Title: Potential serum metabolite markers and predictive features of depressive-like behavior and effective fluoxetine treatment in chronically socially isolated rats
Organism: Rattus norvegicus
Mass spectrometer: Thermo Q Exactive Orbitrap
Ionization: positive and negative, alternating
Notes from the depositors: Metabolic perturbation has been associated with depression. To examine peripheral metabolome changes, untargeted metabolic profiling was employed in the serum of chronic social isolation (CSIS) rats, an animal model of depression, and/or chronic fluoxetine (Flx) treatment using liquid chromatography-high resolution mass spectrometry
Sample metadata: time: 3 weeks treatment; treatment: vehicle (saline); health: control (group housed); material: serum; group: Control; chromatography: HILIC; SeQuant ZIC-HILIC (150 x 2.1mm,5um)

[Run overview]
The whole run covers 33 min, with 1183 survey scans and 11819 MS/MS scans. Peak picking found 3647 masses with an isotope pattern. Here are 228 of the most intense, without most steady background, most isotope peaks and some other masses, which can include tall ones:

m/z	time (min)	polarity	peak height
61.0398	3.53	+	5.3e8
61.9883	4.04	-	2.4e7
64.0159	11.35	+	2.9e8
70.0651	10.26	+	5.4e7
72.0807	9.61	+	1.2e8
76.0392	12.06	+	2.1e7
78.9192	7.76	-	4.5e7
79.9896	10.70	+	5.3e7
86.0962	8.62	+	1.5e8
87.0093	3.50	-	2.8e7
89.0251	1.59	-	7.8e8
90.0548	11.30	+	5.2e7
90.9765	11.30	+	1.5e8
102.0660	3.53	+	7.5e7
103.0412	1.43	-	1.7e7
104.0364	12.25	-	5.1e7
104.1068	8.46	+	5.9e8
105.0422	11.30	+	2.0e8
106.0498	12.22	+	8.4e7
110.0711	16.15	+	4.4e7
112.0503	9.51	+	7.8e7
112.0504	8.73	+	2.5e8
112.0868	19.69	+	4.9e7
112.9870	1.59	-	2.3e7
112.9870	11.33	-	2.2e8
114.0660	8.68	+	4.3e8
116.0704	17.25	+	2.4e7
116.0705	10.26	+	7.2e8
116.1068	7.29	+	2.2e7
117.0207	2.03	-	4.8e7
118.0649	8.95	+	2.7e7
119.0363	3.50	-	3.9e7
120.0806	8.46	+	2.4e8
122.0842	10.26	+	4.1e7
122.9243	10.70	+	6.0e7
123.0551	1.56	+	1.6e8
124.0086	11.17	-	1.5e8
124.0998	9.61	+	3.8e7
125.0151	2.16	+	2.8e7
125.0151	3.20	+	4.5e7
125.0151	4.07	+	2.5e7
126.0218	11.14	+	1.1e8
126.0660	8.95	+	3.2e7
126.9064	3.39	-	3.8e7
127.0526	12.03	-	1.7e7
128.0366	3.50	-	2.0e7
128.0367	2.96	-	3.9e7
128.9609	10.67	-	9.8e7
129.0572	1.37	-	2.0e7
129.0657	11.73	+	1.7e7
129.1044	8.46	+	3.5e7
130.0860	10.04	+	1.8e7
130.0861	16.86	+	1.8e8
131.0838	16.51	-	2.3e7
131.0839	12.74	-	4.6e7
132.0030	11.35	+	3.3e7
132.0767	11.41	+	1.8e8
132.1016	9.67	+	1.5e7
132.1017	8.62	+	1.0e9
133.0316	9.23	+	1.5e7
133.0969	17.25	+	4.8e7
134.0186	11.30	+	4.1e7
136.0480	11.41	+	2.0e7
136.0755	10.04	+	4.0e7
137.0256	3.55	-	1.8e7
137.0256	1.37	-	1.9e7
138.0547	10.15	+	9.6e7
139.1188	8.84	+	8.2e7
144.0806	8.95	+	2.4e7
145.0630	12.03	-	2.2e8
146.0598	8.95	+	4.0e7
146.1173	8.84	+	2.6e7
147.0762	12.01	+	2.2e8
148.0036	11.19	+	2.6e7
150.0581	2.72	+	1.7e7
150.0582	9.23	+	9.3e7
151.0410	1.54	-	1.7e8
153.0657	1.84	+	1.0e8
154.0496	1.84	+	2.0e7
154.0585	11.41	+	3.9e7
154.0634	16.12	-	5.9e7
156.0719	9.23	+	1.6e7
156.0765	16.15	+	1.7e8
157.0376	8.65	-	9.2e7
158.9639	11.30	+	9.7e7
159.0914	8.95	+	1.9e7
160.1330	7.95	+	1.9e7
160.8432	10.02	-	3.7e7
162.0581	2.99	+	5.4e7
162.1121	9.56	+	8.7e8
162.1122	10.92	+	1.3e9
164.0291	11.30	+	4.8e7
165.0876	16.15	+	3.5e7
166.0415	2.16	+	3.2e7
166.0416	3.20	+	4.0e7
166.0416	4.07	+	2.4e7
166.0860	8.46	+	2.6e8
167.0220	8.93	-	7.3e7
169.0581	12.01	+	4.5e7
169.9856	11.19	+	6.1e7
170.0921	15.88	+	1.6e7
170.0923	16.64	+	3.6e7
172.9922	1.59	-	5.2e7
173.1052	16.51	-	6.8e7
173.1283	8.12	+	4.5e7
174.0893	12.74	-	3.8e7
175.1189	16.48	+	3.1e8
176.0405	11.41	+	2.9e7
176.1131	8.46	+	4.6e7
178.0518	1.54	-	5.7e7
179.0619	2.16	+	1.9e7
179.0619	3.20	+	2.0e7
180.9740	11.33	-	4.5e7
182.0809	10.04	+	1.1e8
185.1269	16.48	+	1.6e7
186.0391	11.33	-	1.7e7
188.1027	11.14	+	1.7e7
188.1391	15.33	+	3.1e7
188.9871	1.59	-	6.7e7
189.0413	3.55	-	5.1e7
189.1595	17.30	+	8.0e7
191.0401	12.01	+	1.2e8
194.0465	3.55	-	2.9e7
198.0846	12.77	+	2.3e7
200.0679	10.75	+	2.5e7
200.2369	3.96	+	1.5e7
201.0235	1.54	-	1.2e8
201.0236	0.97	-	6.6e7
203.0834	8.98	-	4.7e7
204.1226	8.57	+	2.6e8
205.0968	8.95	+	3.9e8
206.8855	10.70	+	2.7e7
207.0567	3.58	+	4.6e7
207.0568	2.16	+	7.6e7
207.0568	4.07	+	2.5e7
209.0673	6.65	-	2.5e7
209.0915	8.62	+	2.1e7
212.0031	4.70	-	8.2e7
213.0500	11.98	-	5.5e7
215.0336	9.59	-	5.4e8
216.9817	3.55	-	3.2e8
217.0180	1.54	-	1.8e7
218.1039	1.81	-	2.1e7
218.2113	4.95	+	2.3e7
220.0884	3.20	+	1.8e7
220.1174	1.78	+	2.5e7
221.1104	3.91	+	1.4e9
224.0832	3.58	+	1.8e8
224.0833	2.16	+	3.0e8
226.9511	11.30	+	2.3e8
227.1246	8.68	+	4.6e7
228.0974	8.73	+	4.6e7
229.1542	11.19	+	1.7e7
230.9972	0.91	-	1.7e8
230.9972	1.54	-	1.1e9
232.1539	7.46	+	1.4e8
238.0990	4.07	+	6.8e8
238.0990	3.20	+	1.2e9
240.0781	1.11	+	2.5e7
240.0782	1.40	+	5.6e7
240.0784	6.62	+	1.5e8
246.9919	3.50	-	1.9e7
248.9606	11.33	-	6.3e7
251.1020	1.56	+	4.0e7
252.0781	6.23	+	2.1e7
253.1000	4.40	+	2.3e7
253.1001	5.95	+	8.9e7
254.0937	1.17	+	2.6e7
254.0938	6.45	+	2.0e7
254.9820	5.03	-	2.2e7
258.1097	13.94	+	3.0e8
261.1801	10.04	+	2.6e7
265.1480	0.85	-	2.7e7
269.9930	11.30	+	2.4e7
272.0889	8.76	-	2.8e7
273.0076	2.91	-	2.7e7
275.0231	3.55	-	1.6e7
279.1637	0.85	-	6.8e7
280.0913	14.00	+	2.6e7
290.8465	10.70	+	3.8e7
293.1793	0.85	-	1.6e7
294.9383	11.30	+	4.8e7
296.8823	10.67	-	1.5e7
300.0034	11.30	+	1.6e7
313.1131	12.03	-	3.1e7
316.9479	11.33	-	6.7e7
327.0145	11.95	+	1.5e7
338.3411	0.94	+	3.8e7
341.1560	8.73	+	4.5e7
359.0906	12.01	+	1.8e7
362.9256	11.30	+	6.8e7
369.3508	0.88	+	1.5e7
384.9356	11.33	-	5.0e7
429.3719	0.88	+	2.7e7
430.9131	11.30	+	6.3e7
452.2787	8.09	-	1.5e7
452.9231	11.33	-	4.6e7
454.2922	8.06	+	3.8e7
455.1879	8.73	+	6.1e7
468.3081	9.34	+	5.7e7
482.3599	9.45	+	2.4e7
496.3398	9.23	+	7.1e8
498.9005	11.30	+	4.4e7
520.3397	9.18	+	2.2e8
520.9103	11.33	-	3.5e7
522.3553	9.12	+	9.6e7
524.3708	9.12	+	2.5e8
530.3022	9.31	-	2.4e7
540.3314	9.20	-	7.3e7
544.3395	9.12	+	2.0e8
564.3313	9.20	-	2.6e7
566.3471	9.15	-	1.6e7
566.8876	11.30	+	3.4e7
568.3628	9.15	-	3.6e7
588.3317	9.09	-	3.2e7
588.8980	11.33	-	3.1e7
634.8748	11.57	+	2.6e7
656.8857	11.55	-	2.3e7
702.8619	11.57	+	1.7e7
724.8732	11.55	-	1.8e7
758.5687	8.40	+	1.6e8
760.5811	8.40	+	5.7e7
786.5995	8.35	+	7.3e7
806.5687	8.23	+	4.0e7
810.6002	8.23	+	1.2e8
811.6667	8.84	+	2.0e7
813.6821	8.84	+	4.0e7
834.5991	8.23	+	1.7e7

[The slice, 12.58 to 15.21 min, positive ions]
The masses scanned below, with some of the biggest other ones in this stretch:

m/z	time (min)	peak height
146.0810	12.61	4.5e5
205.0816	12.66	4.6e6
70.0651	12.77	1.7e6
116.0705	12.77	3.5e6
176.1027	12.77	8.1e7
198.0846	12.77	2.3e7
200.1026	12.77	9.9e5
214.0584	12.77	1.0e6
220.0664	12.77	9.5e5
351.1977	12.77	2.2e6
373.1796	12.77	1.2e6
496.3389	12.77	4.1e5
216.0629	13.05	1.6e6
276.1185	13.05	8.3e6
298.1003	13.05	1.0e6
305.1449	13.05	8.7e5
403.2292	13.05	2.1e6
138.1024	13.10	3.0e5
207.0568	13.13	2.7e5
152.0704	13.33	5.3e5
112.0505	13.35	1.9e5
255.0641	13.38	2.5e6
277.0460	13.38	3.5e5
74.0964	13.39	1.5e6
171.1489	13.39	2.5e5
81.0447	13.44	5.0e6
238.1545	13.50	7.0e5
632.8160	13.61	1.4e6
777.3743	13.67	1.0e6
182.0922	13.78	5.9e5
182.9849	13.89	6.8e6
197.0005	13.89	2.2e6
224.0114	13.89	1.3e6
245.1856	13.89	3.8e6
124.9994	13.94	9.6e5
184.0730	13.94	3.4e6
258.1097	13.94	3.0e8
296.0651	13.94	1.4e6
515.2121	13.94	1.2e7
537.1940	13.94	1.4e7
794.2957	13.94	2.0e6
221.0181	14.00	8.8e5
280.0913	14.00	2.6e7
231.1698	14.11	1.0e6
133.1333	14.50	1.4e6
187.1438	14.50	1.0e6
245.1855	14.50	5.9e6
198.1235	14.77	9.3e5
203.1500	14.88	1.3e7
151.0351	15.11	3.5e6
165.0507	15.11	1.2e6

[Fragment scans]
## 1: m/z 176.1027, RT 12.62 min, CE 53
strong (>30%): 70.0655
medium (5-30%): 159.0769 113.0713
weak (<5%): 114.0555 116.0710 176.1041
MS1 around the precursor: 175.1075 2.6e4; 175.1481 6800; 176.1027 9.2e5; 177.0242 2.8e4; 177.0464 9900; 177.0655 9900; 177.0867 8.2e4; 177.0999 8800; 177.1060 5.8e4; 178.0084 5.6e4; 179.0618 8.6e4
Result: Fragments: 159.0769 C6H11N2O3+, 70.0655 C4H8N+. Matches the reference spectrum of Citrulline. Formula C6H13N3O3, ion [M+H]+, structure OC(=O)C(N)CCCNC(=N)O. Class: Organic acids and derivatives / Carboxylic acids and derivatives.

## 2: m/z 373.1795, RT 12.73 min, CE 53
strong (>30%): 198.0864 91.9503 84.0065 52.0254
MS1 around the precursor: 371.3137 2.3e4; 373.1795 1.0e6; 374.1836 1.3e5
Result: Elutes with scan 1, and together they fit one molecule, C6H13N3O3, as [M+H]+ there and [2M+Na]+ here. That would make the ion C12H26N6NaO6+.

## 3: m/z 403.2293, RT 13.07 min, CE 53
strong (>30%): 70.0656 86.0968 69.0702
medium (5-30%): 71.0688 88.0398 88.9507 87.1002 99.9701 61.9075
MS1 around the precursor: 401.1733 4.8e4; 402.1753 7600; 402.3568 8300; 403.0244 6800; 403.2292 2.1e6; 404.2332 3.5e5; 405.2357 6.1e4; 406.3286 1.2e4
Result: Peaks explained: 86.0968 C5H12N+, 70.0656 C4H8N+. Likely formula C16H30N6O6 ([M+H]+, ion C16H31N6O6+). (p = 0.93). Likely class: Polypeptides.
Chance of each structure for C16H30N6O6 [M+H]+:
  Asp-Ile-Arg, CCC(C)C(NC(=O)C(N)CC(=O)O)C(=O)NC(CCCN=C(N)N)C(=O)O, p=53%
  not listed, p=47%

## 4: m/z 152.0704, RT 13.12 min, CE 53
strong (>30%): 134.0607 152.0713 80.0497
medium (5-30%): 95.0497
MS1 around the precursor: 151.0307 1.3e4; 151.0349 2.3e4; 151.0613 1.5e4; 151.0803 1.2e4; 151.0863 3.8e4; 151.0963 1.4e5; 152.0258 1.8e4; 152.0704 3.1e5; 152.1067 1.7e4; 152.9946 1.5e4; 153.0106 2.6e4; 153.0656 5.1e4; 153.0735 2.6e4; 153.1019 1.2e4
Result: Fragment formulas: 134.0607 C8H8NO+, 95.0497 C6H7O+, 80.0497 C5H6N+. Ion formula C8H10NO2+; adduct and structure open. (p = 1.00).
Chance of each structure for C8H9NO2 [M+H]+:
  4-Aminophenylacetic acid, Nc1ccc(CC(=O)O)cc1, p=6%
  2-Amino-3-methylbenzoic acid, Cc1cccc(C(=O)O)c1N, p=4%
  N-Methylanthranilic Acid, CNc1ccccc1C(=O)O, p=3%
  not listed, p=87%

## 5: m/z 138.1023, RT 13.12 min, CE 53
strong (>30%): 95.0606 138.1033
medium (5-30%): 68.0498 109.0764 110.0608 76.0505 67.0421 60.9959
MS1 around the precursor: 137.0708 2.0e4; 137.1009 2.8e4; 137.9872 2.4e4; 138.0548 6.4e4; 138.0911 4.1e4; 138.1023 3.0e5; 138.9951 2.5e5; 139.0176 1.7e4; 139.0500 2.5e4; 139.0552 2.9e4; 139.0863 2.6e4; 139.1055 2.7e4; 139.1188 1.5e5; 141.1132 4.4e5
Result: Candidate ion formulas, none certain: C7H12N3+, score 0.90. The first would be C7H11N3 as [M+H]+. Under C7H12N3+: fragment formulas: 109.0764 C6H9N2+, 95.0606 C5H7N2+, 68.0498 C4H6N+. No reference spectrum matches.

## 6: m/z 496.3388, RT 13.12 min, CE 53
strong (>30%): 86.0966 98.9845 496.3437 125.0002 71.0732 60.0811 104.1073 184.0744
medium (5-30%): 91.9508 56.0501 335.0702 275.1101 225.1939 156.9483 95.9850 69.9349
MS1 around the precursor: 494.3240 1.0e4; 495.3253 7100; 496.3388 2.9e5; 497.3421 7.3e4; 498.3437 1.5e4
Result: Fragments: 184.0744 C5H15NO4P+, 125.0002 C2H6O4P+, 104.1073 C5H14NO+, 98.9845 H4O4P+, 86.0966 C5H12N+, 60.0811 C3H10N+. LPC 16:0, C24H50NO7P, [M+H]+; lysophosphatidylcholine by its class-specific fragments. Branching and the place of the chain on the backbone are not determined.

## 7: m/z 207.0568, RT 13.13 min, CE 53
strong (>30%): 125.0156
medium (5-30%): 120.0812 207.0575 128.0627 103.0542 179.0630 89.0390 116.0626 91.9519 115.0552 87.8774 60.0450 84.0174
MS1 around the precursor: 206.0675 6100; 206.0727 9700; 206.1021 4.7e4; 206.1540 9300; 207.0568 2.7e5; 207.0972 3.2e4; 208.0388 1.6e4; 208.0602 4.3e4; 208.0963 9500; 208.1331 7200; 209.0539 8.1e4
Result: Fragment formulas: 179.0630 C11H12Cl+, 125.0156 C7H6Cl+, 103.0542 C8H7+. The ion is best explained as C12H12ClO+.

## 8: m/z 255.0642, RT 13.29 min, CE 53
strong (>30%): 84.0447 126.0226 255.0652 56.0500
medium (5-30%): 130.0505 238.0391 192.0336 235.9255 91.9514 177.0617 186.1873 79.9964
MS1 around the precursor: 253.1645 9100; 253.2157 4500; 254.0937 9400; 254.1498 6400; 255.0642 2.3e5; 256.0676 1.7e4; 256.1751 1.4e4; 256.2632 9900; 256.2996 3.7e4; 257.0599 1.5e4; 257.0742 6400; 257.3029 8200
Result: Precursor loses NH3 to 238.0391, C5H7NO3 to 126.0226. Fragment formulas: 126.0226 C2H8NO3S+, 84.0447 C4H6NO+, 56.0500 C3H6N+. [M+H]+ of C7H14N2O6S, probably Glutaurine, NC(CCC(=O)NCCS(=O)(=O)O)C(=O)O. (p = 0.76). Likely class: Carboxylic acids and derivatives.
Chance of each structure for C7H14N2O6S [M+H]+:
  Glutaurine, NC(CCC(=O)NCCS(=O)(=O)O)C(=O)O, p=76%
  5-amino-5-oxo-2-(2-sulfoethylamino)pentanoic acid, NC(=O)CCC(NCCS(=O)(=O)O)C(=O)O, p=5%
  not listed, p=19%

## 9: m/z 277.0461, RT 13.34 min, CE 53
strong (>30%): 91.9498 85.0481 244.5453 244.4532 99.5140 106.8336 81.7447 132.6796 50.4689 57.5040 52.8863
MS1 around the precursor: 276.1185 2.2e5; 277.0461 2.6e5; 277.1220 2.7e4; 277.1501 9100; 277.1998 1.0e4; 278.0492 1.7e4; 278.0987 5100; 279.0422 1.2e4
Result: Comes out with scan 8, and together they fit one molecule, C7H14N2O6S, as [M+H]+ there and [M+Na]+ here. That would make the ion C7H14N2NaO6S+.

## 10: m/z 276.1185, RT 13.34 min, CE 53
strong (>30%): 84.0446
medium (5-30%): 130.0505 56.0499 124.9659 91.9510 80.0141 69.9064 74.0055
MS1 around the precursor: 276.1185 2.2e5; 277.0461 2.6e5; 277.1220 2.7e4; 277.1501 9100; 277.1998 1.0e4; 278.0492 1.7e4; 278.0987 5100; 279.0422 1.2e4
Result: Assigned ions: 130.0505 C5H8NO3+, 84.0446 C4H6NO+. Ion formula C10H18N3O6+; adduct and structure open. (p = 0.99).
Chance of each structure for C10H17N3O6 [M+H]+:
  gamma-Glutamylglutamine, NC(=O)CCC(NC(=O)CCC(N)C(=O)O)C(=O)O, p=14%
  Gln-Glu, NC(=O)CCC(N)C(=O)NC(CCC(=O)O)C(=O)O, p=7%
  not listed, p=79%

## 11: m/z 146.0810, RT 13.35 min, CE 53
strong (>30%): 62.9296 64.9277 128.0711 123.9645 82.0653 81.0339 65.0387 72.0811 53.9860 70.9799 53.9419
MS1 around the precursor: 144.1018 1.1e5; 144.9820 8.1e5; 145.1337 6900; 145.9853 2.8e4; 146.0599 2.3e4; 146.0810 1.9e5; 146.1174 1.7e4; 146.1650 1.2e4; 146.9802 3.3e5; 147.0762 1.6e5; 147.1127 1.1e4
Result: Precursor loses H2O to 128.0711, CH2O2 + H2O to 82.0653, C2H2O3 to 72.0811. Assigned product ions: 128.0711 C6H10NO2+, 82.0653 C5H8N+, 81.0339 C5H5O+, 65.0387 C5H5+. Best ion formula, uncertain: C6H12NO3+. Much of the strong signal is not assigned to this ion.

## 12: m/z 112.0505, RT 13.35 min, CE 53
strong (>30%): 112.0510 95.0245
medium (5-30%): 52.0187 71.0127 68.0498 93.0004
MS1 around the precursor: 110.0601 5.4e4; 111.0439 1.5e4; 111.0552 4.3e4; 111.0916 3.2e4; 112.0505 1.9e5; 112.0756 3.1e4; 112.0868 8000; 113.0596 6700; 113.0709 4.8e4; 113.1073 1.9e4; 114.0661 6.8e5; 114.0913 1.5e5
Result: Precursor loses NH3 to 95.0245. Fragments: 95.0245 C4H3N2O+, 52.0187 C3H2N+. [M+H]+ of C4H5N3O; a weak lead is Cytosine, N=c1ccnc(O)[nH]1 or something close to it. (p = 0.52).
Chance of each structure for C4H5N3O [M+H]+:
  Cytosine, N=c1ccnc(O)[nH]1, p=48%
  1H-pyrazole-3-carboxamide, NC(=O)c1cc[nH]n1, p=3%
  not listed, p=49%

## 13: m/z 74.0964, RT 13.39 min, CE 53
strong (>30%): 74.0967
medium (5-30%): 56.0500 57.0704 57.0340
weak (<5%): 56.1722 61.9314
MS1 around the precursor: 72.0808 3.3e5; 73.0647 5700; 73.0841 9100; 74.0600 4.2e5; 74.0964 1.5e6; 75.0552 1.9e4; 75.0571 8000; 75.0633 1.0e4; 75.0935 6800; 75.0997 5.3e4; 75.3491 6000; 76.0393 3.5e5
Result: Precursor loses NH3 to 57.0704. Ion formula C4H12N+; adduct and structure open.

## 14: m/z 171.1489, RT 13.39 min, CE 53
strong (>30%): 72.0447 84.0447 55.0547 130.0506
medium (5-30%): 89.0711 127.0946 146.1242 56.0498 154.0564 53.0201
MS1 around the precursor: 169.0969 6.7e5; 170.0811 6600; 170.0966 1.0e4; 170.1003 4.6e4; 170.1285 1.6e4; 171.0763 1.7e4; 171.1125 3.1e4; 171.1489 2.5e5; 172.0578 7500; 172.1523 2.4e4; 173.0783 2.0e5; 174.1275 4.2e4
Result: Fragments: 89.0711 C3H9N2O+, 84.0447 C4H6NO+, 72.0447 C3H6NO+, 55.0547 C4H7+. Tentatively 3-Cyclohexyl-1,1-dimethylurea, CN(C)C(=O)NC1CCCCC1 (C9H18N2O, [M+H]+). (p = 0.50).
Chance of each structure for C9H18N2O [M+H]+:
  3-Cyclohexyl-1,1-dimethylurea, CN(C)C(=O)NC1CCCCC1, p=50%
  not listed, p=50%

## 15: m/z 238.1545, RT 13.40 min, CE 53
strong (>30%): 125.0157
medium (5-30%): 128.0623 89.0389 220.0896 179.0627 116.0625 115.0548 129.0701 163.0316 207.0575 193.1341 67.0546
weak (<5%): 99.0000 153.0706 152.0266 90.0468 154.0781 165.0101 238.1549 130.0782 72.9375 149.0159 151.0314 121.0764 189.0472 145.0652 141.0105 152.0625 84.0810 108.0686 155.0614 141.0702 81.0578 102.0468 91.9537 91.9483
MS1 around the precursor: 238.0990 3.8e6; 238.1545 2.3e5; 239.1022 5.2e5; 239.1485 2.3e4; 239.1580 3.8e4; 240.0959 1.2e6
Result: Best ion formula, uncertain: C12H20N3O2+. The call may need more than this one scan. Much of the strong signal is not assigned to this ion. The spectrum may be mixed.

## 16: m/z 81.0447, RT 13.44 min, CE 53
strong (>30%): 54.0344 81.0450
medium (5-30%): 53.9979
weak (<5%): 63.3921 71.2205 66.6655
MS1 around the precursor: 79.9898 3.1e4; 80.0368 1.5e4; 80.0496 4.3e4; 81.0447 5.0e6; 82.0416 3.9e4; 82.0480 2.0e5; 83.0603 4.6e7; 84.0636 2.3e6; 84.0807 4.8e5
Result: Precursor loses HCN to 54.0344. Likely formula C4H4N2 ([M+H]+, ion C4H5N2+). (p = 0.88).
Chance of each structure for C4H4N2 [M+H]+:
  Pyrimidine, c1cncnc1, p=29%
  Pyridazine, c1ccnnc1, p=7%
  Pyrazine, c1cnccn1, p=7%
  not listed, p=57%

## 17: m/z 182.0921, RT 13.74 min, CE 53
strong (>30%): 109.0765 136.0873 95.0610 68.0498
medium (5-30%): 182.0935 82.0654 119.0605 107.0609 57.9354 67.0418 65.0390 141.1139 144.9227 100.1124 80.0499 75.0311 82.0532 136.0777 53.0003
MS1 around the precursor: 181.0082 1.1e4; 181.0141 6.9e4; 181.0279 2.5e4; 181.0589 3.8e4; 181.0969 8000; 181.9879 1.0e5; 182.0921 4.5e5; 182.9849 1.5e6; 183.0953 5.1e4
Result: Fragments: 136.0873 C7H10N3+, 119.0605 C7H7N2+, 109.0765 C6H9N2+, 95.0610 C5H7N2+, 82.0654 C5H8N+, 68.0498 C4H6N+. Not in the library, but it fragments like histidine (NC(Cc1cnc[nH]1)C(=O)O) offset by +26.0157 = +C2H2. So [M+H]+ of C8H11N3O2. Likely change: C2H2 more (two carbons and a double bond). The link is tentative.

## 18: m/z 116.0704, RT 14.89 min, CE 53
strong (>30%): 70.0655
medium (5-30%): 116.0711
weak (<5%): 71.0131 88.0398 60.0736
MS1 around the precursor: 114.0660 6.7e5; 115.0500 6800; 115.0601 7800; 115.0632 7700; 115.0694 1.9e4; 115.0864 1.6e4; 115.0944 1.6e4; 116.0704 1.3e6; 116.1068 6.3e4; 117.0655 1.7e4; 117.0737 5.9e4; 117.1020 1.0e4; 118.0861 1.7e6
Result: Assigned ions: 71.0131 C3H3O2+, 70.0655 C4H8N+. Ion formula C5H10NO2+; adduct and structure open. (p = 1.00) Likely class: Carboxylic acids and derivatives. Possibly formed in the source.

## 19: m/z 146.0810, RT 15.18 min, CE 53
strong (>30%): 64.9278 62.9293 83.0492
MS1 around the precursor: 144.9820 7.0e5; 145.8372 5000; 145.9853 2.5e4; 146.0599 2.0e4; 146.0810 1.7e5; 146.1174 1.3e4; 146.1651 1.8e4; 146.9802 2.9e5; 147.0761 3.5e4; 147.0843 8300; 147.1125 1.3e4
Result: Ion formula C6H12NO3+; adduct and structure open. A better scan would help confirm this. Much of the strong signal is not assigned to this ion.

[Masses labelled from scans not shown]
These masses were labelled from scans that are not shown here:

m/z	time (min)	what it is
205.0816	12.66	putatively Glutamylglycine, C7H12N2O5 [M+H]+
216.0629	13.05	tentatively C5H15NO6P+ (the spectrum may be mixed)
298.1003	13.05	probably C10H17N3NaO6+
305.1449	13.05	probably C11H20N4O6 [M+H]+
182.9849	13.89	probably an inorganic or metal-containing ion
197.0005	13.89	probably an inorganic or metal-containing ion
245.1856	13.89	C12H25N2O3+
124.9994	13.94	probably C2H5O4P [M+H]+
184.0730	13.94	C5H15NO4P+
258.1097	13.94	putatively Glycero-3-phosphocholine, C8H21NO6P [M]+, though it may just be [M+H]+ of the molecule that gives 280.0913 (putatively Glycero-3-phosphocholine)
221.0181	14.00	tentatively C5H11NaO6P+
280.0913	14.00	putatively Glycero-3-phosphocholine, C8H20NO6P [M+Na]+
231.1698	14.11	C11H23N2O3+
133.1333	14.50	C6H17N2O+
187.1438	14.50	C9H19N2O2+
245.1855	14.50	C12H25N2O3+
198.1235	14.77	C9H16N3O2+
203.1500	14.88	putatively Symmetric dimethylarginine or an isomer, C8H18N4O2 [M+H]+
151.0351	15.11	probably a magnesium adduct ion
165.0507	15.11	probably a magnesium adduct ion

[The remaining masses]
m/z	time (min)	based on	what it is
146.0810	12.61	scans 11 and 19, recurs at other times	tentatively C6H12NO3+ (the spectrum may be mixed) (perhaps background, or a peak's tail)
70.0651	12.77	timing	probably an in-source fragment of the molecule that gives 176.1027 (putatively Citrulline)
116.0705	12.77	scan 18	C5H10NO2+
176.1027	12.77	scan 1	putatively Citrulline, C6H13N3O3 [M+H]+
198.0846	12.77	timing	probably [M+Na]+ of the molecule that gives 176.1027 (putatively Citrulline)
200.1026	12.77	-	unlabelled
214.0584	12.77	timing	probably [M+K]+ of the molecule that gives 176.1027 (putatively Citrulline)
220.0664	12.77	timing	probably [M+2Na-H]+ of the molecule that gives 176.1027 (putatively Citrulline)
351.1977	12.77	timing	probably [2M+H]+ of the molecule that gives 176.1027 (putatively Citrulline)
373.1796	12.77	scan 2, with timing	probably [2M+Na]+ of the molecule that gives 176.1027 (putatively Citrulline)
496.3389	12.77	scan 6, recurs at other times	LPC 16:0, C24H50NO7P [M+H]+ (perhaps background, or a peak's tail)
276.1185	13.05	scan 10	C10H18N3O6+
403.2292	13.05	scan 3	probably C16H30N6O6 [M+H]+
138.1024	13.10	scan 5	unlabelled
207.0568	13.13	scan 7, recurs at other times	C12H12ClO+ (perhaps background, or a peak's tail)
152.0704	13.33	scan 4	C8H10NO2+
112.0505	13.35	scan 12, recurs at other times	tentatively Cytosine or an isomer, C4H5N3O [M+H]+ (perhaps background, or a peak's tail)
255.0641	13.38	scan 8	likely Glutaurine, C7H14N2O6S [M+H]+
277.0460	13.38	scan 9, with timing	probably [M+Na]+ of the molecule that gives 255.0641 (likely Glutaurine)
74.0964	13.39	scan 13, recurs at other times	probably C4H12N+ (perhaps background, or a peak's tail)
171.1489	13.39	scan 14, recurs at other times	tentatively 3-Cyclohexyl-1,1-dimethylurea, C9H18N2O [M+H]+ (perhaps background, or a peak's tail)
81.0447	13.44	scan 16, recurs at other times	probably C4H4N2 [M+H]+ (perhaps background, or a peak's tail)
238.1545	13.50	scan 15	tentatively C12H20N3O2+ (the spectrum may be mixed)
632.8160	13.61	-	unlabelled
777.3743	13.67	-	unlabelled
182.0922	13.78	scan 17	probably C8H11N3O2 [M+H]+
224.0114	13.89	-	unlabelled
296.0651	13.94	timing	probably [M+K]+ of the molecule that gives 280.0913 (putatively Glycero-3-phosphocholine)
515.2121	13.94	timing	probably [2M+H]+ of the molecule that gives 280.0913 (putatively Glycero-3-phosphocholine)
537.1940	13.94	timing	probably [2M+Na]+ of the molecule that gives 280.0913 (putatively Glycero-3-phosphocholine)
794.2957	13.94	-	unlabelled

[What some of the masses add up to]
- At 12.77 min, 7 masses probably come from one molecule, putatively Citrulline (C6H13N3O3): 176.1027 [M+H]+, 198.0846 [M+Na]+, 214.0584 [M+K]+, 220.0664 [M+2Na-H]+, 351.1977 [2M+H]+, 373.1796 [2M+Na]+ and 70.0651 fragment.
- At 13.38 min, 2 masses probably come from one molecule, likely Glutaurine (C7H14N2O6S): 255.0641 [M+H]+ and 277.0460 [M+Na]+.
- At 14.00 min, 4 masses probably come from one molecule, putatively Glycero-3-phosphocholine (C8H20NO6P): 280.0913 [M+Na]+, 296.0651 [M+K]+, 515.2121 [2M+H]+ and 537.1940 [2M+Na]+.